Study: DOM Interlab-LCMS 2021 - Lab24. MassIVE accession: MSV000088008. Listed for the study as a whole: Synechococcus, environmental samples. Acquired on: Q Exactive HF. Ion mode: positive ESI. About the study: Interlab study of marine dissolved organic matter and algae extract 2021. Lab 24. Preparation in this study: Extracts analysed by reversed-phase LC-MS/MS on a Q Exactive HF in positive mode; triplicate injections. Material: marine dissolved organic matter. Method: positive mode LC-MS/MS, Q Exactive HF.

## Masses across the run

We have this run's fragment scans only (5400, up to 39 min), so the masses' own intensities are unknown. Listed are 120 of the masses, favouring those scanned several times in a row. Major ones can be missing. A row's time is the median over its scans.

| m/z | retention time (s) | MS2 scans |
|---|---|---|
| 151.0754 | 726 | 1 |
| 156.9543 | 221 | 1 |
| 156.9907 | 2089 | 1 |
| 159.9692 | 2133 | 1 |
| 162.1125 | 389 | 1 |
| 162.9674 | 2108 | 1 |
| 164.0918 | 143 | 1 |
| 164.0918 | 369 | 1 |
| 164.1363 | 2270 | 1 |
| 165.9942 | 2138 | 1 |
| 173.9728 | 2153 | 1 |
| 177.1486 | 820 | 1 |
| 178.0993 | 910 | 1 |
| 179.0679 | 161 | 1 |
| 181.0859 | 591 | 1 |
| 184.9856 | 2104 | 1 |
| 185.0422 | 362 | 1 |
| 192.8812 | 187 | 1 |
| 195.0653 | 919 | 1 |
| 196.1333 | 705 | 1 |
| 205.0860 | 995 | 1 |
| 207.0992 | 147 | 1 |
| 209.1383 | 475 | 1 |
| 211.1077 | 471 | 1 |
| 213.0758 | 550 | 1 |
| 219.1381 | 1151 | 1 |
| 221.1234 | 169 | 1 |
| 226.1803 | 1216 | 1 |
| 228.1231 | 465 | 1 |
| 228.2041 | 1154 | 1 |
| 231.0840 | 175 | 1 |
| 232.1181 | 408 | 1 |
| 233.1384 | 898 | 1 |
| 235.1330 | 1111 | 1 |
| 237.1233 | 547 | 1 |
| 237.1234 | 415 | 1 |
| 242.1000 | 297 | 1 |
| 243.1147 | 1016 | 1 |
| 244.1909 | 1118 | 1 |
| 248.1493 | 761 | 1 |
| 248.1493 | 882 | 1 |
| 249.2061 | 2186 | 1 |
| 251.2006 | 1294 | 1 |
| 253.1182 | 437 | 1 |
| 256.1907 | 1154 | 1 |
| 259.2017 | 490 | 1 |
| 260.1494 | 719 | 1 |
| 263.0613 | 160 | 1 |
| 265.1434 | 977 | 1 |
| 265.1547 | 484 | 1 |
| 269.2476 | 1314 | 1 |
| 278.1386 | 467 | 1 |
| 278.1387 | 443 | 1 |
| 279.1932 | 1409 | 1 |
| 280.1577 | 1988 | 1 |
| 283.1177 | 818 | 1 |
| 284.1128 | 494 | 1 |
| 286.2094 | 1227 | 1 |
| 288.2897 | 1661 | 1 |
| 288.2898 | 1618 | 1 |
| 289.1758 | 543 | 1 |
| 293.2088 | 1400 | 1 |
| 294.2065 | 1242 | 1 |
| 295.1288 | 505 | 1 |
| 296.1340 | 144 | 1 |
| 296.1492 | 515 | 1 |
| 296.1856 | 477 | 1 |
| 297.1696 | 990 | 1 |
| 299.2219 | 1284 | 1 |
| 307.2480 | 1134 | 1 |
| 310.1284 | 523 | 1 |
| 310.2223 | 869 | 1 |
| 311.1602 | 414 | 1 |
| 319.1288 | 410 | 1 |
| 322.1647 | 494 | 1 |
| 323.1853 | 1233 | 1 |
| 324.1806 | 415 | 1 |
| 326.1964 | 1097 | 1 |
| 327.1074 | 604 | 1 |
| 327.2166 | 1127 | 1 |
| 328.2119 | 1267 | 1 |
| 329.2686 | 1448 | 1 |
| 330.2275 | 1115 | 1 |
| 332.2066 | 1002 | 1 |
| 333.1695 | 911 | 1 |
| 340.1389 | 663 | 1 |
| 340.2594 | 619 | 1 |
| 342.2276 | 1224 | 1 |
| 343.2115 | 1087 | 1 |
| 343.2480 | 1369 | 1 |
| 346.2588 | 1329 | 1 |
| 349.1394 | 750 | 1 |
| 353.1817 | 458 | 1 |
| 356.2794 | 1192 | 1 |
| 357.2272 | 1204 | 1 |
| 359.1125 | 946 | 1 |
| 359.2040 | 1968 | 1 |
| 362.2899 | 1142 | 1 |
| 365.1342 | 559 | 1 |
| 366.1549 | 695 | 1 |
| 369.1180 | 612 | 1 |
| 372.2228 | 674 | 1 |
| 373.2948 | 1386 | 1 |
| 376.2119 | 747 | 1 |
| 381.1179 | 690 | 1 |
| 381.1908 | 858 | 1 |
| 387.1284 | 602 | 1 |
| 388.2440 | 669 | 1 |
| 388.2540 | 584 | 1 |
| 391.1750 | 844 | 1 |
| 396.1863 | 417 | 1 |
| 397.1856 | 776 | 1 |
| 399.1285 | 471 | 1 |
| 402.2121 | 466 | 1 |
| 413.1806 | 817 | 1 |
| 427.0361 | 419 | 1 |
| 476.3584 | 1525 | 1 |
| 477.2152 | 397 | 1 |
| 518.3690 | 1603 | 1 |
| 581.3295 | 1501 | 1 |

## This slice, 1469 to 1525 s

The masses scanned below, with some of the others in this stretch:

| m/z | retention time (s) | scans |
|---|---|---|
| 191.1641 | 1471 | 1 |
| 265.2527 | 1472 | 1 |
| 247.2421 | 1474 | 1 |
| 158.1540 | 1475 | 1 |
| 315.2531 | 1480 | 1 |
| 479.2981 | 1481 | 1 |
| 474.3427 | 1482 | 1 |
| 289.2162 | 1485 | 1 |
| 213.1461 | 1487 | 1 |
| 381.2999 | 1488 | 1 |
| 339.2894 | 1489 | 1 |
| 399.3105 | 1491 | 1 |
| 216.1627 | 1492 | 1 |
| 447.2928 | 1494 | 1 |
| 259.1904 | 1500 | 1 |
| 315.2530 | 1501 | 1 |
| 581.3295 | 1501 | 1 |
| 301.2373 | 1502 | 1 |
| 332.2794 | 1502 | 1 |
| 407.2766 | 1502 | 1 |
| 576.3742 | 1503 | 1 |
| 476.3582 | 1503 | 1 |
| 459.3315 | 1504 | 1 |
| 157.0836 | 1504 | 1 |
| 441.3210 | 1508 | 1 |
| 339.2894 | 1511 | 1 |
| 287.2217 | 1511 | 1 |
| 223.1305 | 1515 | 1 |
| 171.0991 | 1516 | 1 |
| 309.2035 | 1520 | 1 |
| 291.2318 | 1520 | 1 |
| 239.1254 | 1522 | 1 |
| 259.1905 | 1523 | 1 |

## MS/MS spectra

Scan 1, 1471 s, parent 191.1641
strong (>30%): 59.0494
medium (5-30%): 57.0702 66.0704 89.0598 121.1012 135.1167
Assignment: C10H23O3+; most likely C10H22O3 as [M+H]+. No structure assigned. Confidence 0.98. Likely class: Organooxygen compounds.
Assigned peaks: 57.0702: C4H9+ | 59.0494: C3H7O+ | 89.0598: C4H9O2+ | 121.1012: C9H13+

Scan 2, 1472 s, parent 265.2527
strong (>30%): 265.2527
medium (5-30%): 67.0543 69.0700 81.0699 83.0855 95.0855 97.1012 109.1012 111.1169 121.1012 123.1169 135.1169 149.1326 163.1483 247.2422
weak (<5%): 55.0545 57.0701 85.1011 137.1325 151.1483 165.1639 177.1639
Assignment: [M+H-H2O]+ of FA 18:1, C18H34O2; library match, given at the level the spectrum supports. The chain is known only by its carbons and double bonds.
Assigned peaks: 55.0545: C4H7+ | 57.0701: C4H9+ | 67.0543: C5H7+ | 69.0700: C5H9+ | 81.0699: C6H9+ | 83.0855: C6H11+ | 85.1011: C6H13+ | 95.0855: C7H11+ | 97.1012: C7H13+ | 109.1012: C8H13+ | 111.1169: C8H15+ | 121.1012: C9H13+ | 123.1169: C9H15+ | 135.1169: C10H15+ | 137.1325: C10H17+ | 149.1326: C11H17+ | 151.1483: C11H19+ | 163.1483: C12H19+ | 165.1639: C12H21+ | 177.1639: C13H21+ (C5H12O lost) | 247.2422: C18H31+ (H2O lost) | 265.2527: C18H33O+ (precursor)

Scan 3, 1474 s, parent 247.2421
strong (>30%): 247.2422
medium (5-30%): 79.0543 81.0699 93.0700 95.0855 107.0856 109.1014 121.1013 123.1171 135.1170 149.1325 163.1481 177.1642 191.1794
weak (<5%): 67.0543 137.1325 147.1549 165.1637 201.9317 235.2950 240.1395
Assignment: Comes out with scan 2, and together they fit one molecule, C18H34O2, as [M+H-H2O]+ there and [M+H-2H2O]+ here. The ion is then C18H31+.
Assigned peaks: 67.0543: C5H7+ | 79.0543: C6H7+ | 81.0699: C6H9+ | 93.0700: C7H9+ | 95.0855: C7H11+ | 107.0856: C8H11+ | 109.1014: C8H13+ | 121.1013: C9H13+ | 123.1171: C9H15+ | 135.1170: C10H15+ | 137.1325: C10H17+ | 149.1325: C11H17+ (C7H14 lost) | 163.1481: C12H19+ (C6H12 lost) | 165.1637: C12H21+ (C6H10 lost) | 177.1642: C13H21+ (C5H10 lost) | 191.1794: C14H23+ (C4H8 lost) | 247.2422: C18H31+ (precursor)

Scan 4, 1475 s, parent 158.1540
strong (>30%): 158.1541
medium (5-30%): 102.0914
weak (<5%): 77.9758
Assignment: C9H20NO+; most likely C9H19NO as [M+H]+. No structure assigned. A better scan would help confirm this. Confidence 0.86.
Assigned peaks: 102.0914: C5H12NO+ (C4H8 lost) | 158.1541: C9H20NO+ (precursor)
Candidates for C9H19NO [M+H]+, with the chance of each: N,N-dibutylformamide, CCCCN(C=O)CCCC: 0.26 | N-tert-butyl-2,2-dimethylpropanamide, CC(C)(C)NC(=O)C(C)(C)C: 0.04 | none of these: 0.70

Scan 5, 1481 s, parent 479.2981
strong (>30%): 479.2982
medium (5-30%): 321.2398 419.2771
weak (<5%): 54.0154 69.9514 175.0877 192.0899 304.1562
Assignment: Best ion formula, uncertain: C25H44NaO7+. Confidence 0.58.
Assigned peaks: 321.2398: C18H34NaO3+ | 419.2771: C23H40NaO5+ (C2H4O2 lost) | 479.2982: C25H44NaO7+ (precursor)

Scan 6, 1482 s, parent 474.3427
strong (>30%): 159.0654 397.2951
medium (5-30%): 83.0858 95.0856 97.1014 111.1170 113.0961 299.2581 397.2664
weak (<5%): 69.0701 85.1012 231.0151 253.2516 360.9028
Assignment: Best ion formula, uncertain: C25H48NO7+.
Assigned peaks: 69.0701: C5H9+ | 83.0858: C6H11+ | 85.1012: C6H13+ | 95.0856: C7H11+ | 97.1014: C7H13+ | 111.1170: C8H15+ | 113.0961: C7H13O+ | 159.0654: C7H11O4+ | 299.2581: C18H35O3+ | 397.2951: C23H41O5+ (C2H7NO2 lost)

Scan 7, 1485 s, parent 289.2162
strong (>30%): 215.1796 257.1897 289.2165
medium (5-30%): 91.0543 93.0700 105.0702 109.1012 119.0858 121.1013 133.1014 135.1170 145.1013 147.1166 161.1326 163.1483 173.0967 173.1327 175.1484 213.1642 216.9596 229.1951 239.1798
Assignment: Composition C19H29O2+; not identified further. Confidence 1.00.
Assigned peaks: 91.0543: C7H7+ | 93.0700: C7H9+ | 105.0702: C8H9+ | 109.1012: C8H13+ | 119.0858: C9H11+ | 121.1013: C9H13+ | 133.1014: C10H13+ | 135.1170: C10H15+ | 145.1013: C11H13+ | 147.1166: C11H15+ | 161.1326: C12H17+ | 163.1483: C12H19+ | 173.0967: C12H13O+ | 173.1327: C13H17+ | 175.1484: C13H19+ | 213.1642: C16H21+ (C3H8O2 lost) | 215.1796: C16H23+ (C3H6O2 lost) | 229.1951: C17H25+ (C2H4O2 lost) | 239.1798: C18H23+ | 257.1897: C18H25O+ (CH4O lost) | 289.2165: C19H29O2+ (precursor)

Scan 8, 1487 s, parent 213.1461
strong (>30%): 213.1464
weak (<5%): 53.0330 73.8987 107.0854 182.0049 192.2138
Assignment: Composition C10H22NaO3+; not identified further. This ion alone may not settle the call.

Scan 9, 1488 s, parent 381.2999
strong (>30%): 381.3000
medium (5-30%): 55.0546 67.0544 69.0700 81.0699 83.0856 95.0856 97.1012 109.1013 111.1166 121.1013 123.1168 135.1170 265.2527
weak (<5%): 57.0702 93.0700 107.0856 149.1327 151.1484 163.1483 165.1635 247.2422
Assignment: Composition C23H41O4+; not identified further. Confidence 1.00. Likely class: Glycerolipids.
Assigned peaks: 55.0546: C4H7+ | 57.0702: C4H9+ | 67.0544: C5H7+ | 69.0700: C5H9+ | 81.0699: C6H9+ | 83.0856: C6H11+ | 93.0700: C7H9+ | 95.0856: C7H11+ | 97.1012: C7H13+ | 107.0856: C8H11+ | 109.1013: C8H13+ | 111.1166: C8H15+ | 121.1013: C9H13+ | 123.1168: C9H15+ | 135.1170: C10H15+ | 149.1327: C11H17+ | 151.1484: C11H19+ | 163.1483: C12H19+ | 165.1635: C12H21+ | 247.2422: C18H31+ | 265.2527: C18H33O+ | 381.3000: C23H41O4+ (precursor)

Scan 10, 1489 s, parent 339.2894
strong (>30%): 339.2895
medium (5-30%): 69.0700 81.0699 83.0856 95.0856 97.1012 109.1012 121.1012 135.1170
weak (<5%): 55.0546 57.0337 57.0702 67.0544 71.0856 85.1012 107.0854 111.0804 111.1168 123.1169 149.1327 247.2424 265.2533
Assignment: Composition C21H39O3+; not identified further. Confidence 1.00. Likely class: Glycerolipids.
Assigned peaks: 55.0546: C4H7+ | 57.0337: C3H5O+ | 57.0702: C4H9+ | 67.0544: C5H7+ | 69.0700: C5H9+ | 71.0856: C5H11+ | 81.0699: C6H9+ | 83.0856: C6H11+ | 85.1012: C6H13+ | 95.0856: C7H11+ | 97.1012: C7H13+ | 107.0854: C8H11+ | 109.1012: C8H13+ | 111.0804: C7H11O+ | 111.1168: C8H15+ | 121.1012: C9H13+ | 123.1169: C9H15+ | 135.1170: C10H15+ | 149.1327: C11H17+ | 247.2424: C18H31+ (C3H8O3 lost) | 265.2533: C18H33O+ (C3H6O2 lost) | 339.2895: C21H39O3+ (precursor)

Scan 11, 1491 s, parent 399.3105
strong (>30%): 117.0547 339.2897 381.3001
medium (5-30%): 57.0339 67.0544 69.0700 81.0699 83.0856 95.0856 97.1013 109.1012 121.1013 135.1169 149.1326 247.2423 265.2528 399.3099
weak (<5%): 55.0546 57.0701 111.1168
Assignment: Best ion formula, uncertain: C23H43O5+.
Assigned peaks: 55.0546: C4H7+ | 57.0339: C3H5O+ | 57.0701: C4H9+ | 67.0544: C5H7+ | 69.0700: C5H9+ | 81.0699: C6H9+ | 83.0856: C6H11+ | 95.0856: C7H11+ | 97.1013: C7H13+ | 109.1012: C8H13+ | 111.1168: C8H15+ | 117.0547: C5H9O3+ | 121.1013: C9H13+ | 135.1169: C10H15+ | 149.1326: C11H17+ | 247.2423: C18H31+ | 265.2528: C18H33O+ | 339.2897: C21H39O3+ (C2H4O2 lost) | 381.3001: C23H41O4+ (H2O lost) | 399.3099: C23H43O5+ (precursor)

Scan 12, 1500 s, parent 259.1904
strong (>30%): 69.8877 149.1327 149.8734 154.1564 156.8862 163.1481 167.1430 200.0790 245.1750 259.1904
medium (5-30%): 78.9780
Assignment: Best ion formula, uncertain: C14H27O4+. Confidence 0.65.
Assigned peaks: 149.1327: C11H17+ | 163.1481: C12H19+ | 167.1430: C11H19O+ (C3H8O3 lost) | 245.1750: C13H25O4+ (CH2 lost) | 259.1904: C14H27O4+ (precursor)

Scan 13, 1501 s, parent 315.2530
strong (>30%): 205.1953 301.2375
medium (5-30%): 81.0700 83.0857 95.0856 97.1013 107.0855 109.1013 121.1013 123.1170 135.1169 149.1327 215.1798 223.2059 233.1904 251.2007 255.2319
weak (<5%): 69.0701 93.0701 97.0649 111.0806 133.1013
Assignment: C18H35O4+; most likely C18H34O4 as [M+H]+. No structure assigned. Confidence 0.99.
Assigned peaks: 69.0701: C5H9+ | 81.0700: C6H9+ | 83.0857: C6H11+ | 93.0701: C7H9+ | 95.0856: C7H11+ | 97.0649: C6H9O+ | 97.1013: C7H13+ | 107.0855: C8H11+ | 109.1013: C8H13+ | 111.0806: C7H11O+ | 121.1013: C9H13+ | 123.1170: C9H15+ | 133.1013: C10H13+ | 135.1169: C10H15+ | 149.1327: C11H17+ | 205.1953: C15H25+ | 215.1798: C16H23+ | 223.2059: C15H27O+ (C3H8O3 lost) | 233.1904: C16H25O+ | 251.2007: C16H27O2+ | 255.2319: C16H31O2+ (C2H4O2 lost) | 301.2375: C17H33O4+ (CH2 lost)

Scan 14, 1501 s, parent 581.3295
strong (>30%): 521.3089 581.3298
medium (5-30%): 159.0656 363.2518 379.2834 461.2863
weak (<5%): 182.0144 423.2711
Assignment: C29H50NaO10+; most likely C29H50O10 as [M+Na]+. No structure assigned. Confidence 0.99.
Assigned peaks: 159.0656: C7H11O4+ | 363.2518: C20H36NaO4+ | 423.2711: C22H40NaO6+ | 521.3089: C27H46NaO8+ (C2H4O2 lost) | 581.3298: C29H50NaO10+ (precursor)

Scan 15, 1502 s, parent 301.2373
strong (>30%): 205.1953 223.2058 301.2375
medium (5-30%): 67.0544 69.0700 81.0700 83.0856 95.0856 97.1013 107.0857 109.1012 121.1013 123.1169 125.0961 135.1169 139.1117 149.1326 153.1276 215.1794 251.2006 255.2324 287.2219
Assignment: Composition C17H33O4+; not identified further. Confidence 1.00.
Assigned peaks: 67.0544: C5H7+ | 69.0700: C5H9+ | 81.0700: C6H9+ | 83.0856: C6H11+ | 95.0856: C7H11+ | 97.1013: C7H13+ | 107.0857: C8H11+ | 109.1012: C8H13+ | 121.1013: C9H13+ | 123.1169: C9H15+ | 125.0961: C8H13O+ | 135.1169: C10H15+ | 139.1117: C9H15O+ | 149.1326: C11H17+ | 153.1276: C10H17O+ | 205.1953: C15H25+ | 215.1794: C16H23+ | 223.2058: C15H27O+ (C2H6O3 lost) | 251.2006: C16H27O2+ | 255.2324: C16H31O2+ (CH2O2 lost) | 287.2219: C16H31O4+ (CH2 lost) | 301.2375: C17H33O4+ (precursor)

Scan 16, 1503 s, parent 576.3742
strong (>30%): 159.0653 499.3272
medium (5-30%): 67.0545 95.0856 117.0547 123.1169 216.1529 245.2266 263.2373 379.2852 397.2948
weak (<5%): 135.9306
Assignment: Appears at about the same time as scan 14, and the two masses fit one molecule, C29H50O10, as [M+Na]+ there and [M+NH4]+ here. [M+NH4]+ of C29H50O10; a weak lead is 2,3-diacetyloxypropyl 9,10-diacetyloxyoctadecanoate, CCCCCCCCC(OC(C)=O)C(CCCCCCCC(=O)OCC(COC(C)=O)OC(C)=O)OC(C)=O or something close to it. Confidence 0.52.
Assigned peaks: 67.0545: C5H7+ | 95.0856: C7H11+ | 117.0547: C5H9O3+ | 123.1169: C9H15+ | 159.0653: C7H11O4+ | 245.2266: C18H29+ | 263.2373: C18H31O+ | 379.2852: C23H39O4+ | 397.2948: C23H41O5+ | 499.3272: C27H47O8+ (C2H7NO2 lost)
Candidates for C29H50O10 [M+NH4]+, with the chance of each: 2,3-diacetyloxypropyl 9,10-diacetyloxyoctadecanoate, CCCCCCCCC(OC(C)=O)C(CCCCCCCC(=O)OCC(COC(C)=O)OC(C)=O)OC(C)=O: 0.30 | 1,3-diacetyloxypropan-2-yl 9,10-diacetyloxyoctadecanoate, CCCCCCCCC(OC(C)=O)C(CCCCCCCC(=O)OC(COC(C)=O)COC(C)=O)OC(C)=O: 0.06 | none of these: 0.64

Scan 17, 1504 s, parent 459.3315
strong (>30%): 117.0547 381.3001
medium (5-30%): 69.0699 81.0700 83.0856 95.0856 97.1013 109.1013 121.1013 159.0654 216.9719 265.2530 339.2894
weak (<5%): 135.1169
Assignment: C25H47O7+; most likely C25H46O7 as [M+H]+. No structure assigned. Confidence 0.99.
Assigned peaks: 69.0699: C5H9+ | 81.0700: C6H9+ | 83.0856: C6H11+ | 95.0856: C7H11+ | 97.1013: C7H13+ | 109.1013: C8H13+ | 117.0547: C5H9O3+ | 121.1013: C9H13+ | 135.1169: C10H15+ | 159.0654: C7H11O4+ | 265.2530: C18H33O+ | 339.2894: C21H39O3+ | 381.3001: C23H41O4+ (C2H6O3 lost)
Candidates for C25H46O7 [M+H]+, with the chance of each: CCCCCCCCCCCCCCCC(CC(=O)OC(CO)COC(C)=O)OC(C)=O: 0.09 | none of these: 0.91

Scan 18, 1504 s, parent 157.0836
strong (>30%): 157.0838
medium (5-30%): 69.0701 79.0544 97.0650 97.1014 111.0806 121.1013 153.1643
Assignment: Best ion formula, uncertain: C6H14NaO3+. A better scan would help confirm this.

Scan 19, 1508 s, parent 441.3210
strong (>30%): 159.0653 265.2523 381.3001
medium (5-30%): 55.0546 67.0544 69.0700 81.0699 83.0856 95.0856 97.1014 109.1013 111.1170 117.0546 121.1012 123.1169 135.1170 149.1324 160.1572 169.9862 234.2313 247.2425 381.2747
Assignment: Comes out with scan 17, and the two masses fit one molecule, C25H46O7, as [M+H]+ there and [M+H-H2O]+ here. The ion is then C25H45O6+.
Assigned peaks: 55.0546: C4H7+ | 67.0544: C5H7+ | 69.0700: C5H9+ | 81.0699: C6H9+ | 83.0856: C6H11+ | 95.0856: C7H11+ | 97.1014: C7H13+ | 109.1013: C8H13+ | 111.1170: C8H15+ | 117.0546: C5H9O3+ | 121.1012: C9H13+ | 123.1169: C9H15+ | 135.1170: C10H15+ | 149.1324: C11H17+ | 159.0653: C7H11O4+ | 247.2425: C18H31+ | 265.2523: C18H33O+ | 381.3001: C23H41O4+ (C2H4O2 lost)

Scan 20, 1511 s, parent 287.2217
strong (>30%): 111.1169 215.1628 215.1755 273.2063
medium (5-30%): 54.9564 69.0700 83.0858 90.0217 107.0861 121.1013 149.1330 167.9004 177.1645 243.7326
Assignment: C16H31O4+; most likely C16H30O4 as [M+H]+. No structure assigned. Confidence 0.71.
Assigned peaks: 69.0700: C5H9+ | 83.0858: C6H11+ | 107.0861: C8H11+ | 111.1169: C8H15+ | 121.1013: C9H13+ | 149.1330: C11H17+ | 177.1645: C13H21+ | 273.2063: C15H29O4+ (CH2 lost)

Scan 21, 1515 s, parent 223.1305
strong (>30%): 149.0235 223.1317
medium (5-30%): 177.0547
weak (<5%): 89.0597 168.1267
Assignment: Composition C11H20NaO3+; not identified further. This ion alone may not settle the call. Much of the strong signal is not assigned to this ion.

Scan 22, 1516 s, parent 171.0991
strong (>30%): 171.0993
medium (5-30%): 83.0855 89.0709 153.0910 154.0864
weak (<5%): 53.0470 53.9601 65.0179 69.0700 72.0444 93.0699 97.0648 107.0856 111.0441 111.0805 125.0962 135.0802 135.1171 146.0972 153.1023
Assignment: Low-mass fragments fit 111.0441 C6H7O2+, 97.0648 C6H9O+. Formula: undetermined. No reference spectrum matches.

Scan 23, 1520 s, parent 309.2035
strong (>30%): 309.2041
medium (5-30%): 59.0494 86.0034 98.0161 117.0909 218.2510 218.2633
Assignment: Composition C16H30NaO4+; not identified further. This ion alone may not settle the call.

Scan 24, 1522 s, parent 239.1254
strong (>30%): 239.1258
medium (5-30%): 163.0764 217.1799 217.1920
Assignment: Composition C11H20NaO4+; not identified further. This ion alone may not settle the call.

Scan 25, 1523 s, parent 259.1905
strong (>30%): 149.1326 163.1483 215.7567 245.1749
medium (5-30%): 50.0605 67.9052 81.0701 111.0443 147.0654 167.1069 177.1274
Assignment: Best ion formula, uncertain: C14H27O4+. Confidence 0.58.
Assigned peaks: 81.0701: C6H9+ | 111.0443: C6H7O2+ | 147.0654: C6H11O4+ | 149.1326: C11H17+ | 163.1483: C12H19+ | 177.1274: C12H17O+ | 245.1749: C13H25O4+ (CH2 lost)
Candidates for C14H26O4 [M+H]+, with the chance of each: Valproate pivoxil, CCCC(CCC)C(=O)OCOC(=O)C(C)(C)C: 0.44 | none of these: 0.56

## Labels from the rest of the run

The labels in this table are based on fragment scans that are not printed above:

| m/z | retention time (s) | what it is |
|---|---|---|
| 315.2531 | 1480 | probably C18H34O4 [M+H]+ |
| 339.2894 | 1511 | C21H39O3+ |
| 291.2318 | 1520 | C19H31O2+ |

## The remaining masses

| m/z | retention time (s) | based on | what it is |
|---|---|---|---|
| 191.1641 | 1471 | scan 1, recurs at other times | probably C10H22O3 [M+H]+ (perhaps background, or a peak's tail) |
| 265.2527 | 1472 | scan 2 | putatively FA 18:1, C18H34O2 [M+H-H2O]+ |
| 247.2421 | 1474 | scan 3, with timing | probably [M+H-2H2O]+ of the molecule that gives 265.2527 (putatively FA 18:1) |
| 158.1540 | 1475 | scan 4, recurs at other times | probably C9H19NO [M+H]+ (perhaps background, or a peak's tail) |
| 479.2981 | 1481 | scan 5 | tentatively C25H44NaO7+ |
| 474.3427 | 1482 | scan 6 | tentatively C25H48NO7+ |
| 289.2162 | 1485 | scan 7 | C19H29O2+ |
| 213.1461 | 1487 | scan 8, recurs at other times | probably C10H22NaO3+ (perhaps background, or a peak's tail) |
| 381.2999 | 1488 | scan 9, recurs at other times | C23H41O4+ (perhaps background, or a peak's tail) |
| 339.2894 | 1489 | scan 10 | C21H39O3+ |
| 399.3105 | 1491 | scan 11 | tentatively C23H43O5+ |
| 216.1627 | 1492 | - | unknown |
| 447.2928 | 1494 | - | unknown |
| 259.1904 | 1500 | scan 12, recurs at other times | tentatively C14H27O4+ (perhaps background, or a peak's tail) |
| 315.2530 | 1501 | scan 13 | probably C18H34O4 [M+H]+ |
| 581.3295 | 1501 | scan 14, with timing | probably [M+Na]+ of the molecule that gives 576.3742 (C29H50O10) |
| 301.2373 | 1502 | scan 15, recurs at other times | C17H33O4+ (perhaps background, or a peak's tail) |
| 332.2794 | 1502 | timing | probably [M+NH4]+ of the molecule that gives 315.2530 (C18H34O4) |
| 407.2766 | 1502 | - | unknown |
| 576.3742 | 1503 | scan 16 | tentatively 2,3-diacetyloxypropyl 9,10-diacetyloxyoctadecanoate or an isomer, C29H50O10 [M+NH4]+ |
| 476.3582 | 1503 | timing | probably [M+NH4]+ of the molecule that gives 459.3315 (C25H46O7) |
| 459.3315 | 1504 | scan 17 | probably C25H46O7 [M+H]+ |
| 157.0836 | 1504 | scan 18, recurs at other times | tentatively C6H14NaO3+ (perhaps background, or a peak's tail) |
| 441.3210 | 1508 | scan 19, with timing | probably [M+H-H2O]+ of the molecule that gives 459.3315 (C25H46O7) |
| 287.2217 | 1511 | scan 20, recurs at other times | probably C16H30O4 [M+H]+ (perhaps background, or a peak's tail) |
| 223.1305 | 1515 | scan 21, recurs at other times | probably C11H20NaO3+ (the spectrum may be mixed) (perhaps background, or a peak's tail) |
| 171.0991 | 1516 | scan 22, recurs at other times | unknown (perhaps background, or a peak's tail) |
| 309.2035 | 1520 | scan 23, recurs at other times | probably C16H30NaO4+ (perhaps background, or a peak's tail) |
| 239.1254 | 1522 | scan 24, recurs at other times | probably C11H20NaO4+ (perhaps background, or a peak's tail) |
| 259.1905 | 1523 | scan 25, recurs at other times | tentatively C14H27O4+ (perhaps background, or a peak's tail) |

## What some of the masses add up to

- At 1472 s, 2 masses probably come from one molecule, putatively FA 18:1 (C18H34O2): 265.2527 [M+H-H2O]+ and 247.2421 [M+H-2H2O]+.
- At 1501 s, 2 masses probably come from one molecule, C18H34O4: 315.2530 [M+H]+ and 332.2794 [M+NH4]+.
- At 1503 s, 2 masses probably come from one molecule, tentatively 2,3-diacetyloxypropyl 9,10-diacetyloxyoctadecanoate or an isomer (C29H50O10): 576.3742 [M+NH4]+ and 581.3295 [M+Na]+.
- At 1504 s, 3 masses probably come from one molecule, C25H46O7: 459.3315 [M+H]+, 476.3582 [M+NH4]+ and 441.3210 [M+H-H2O]+.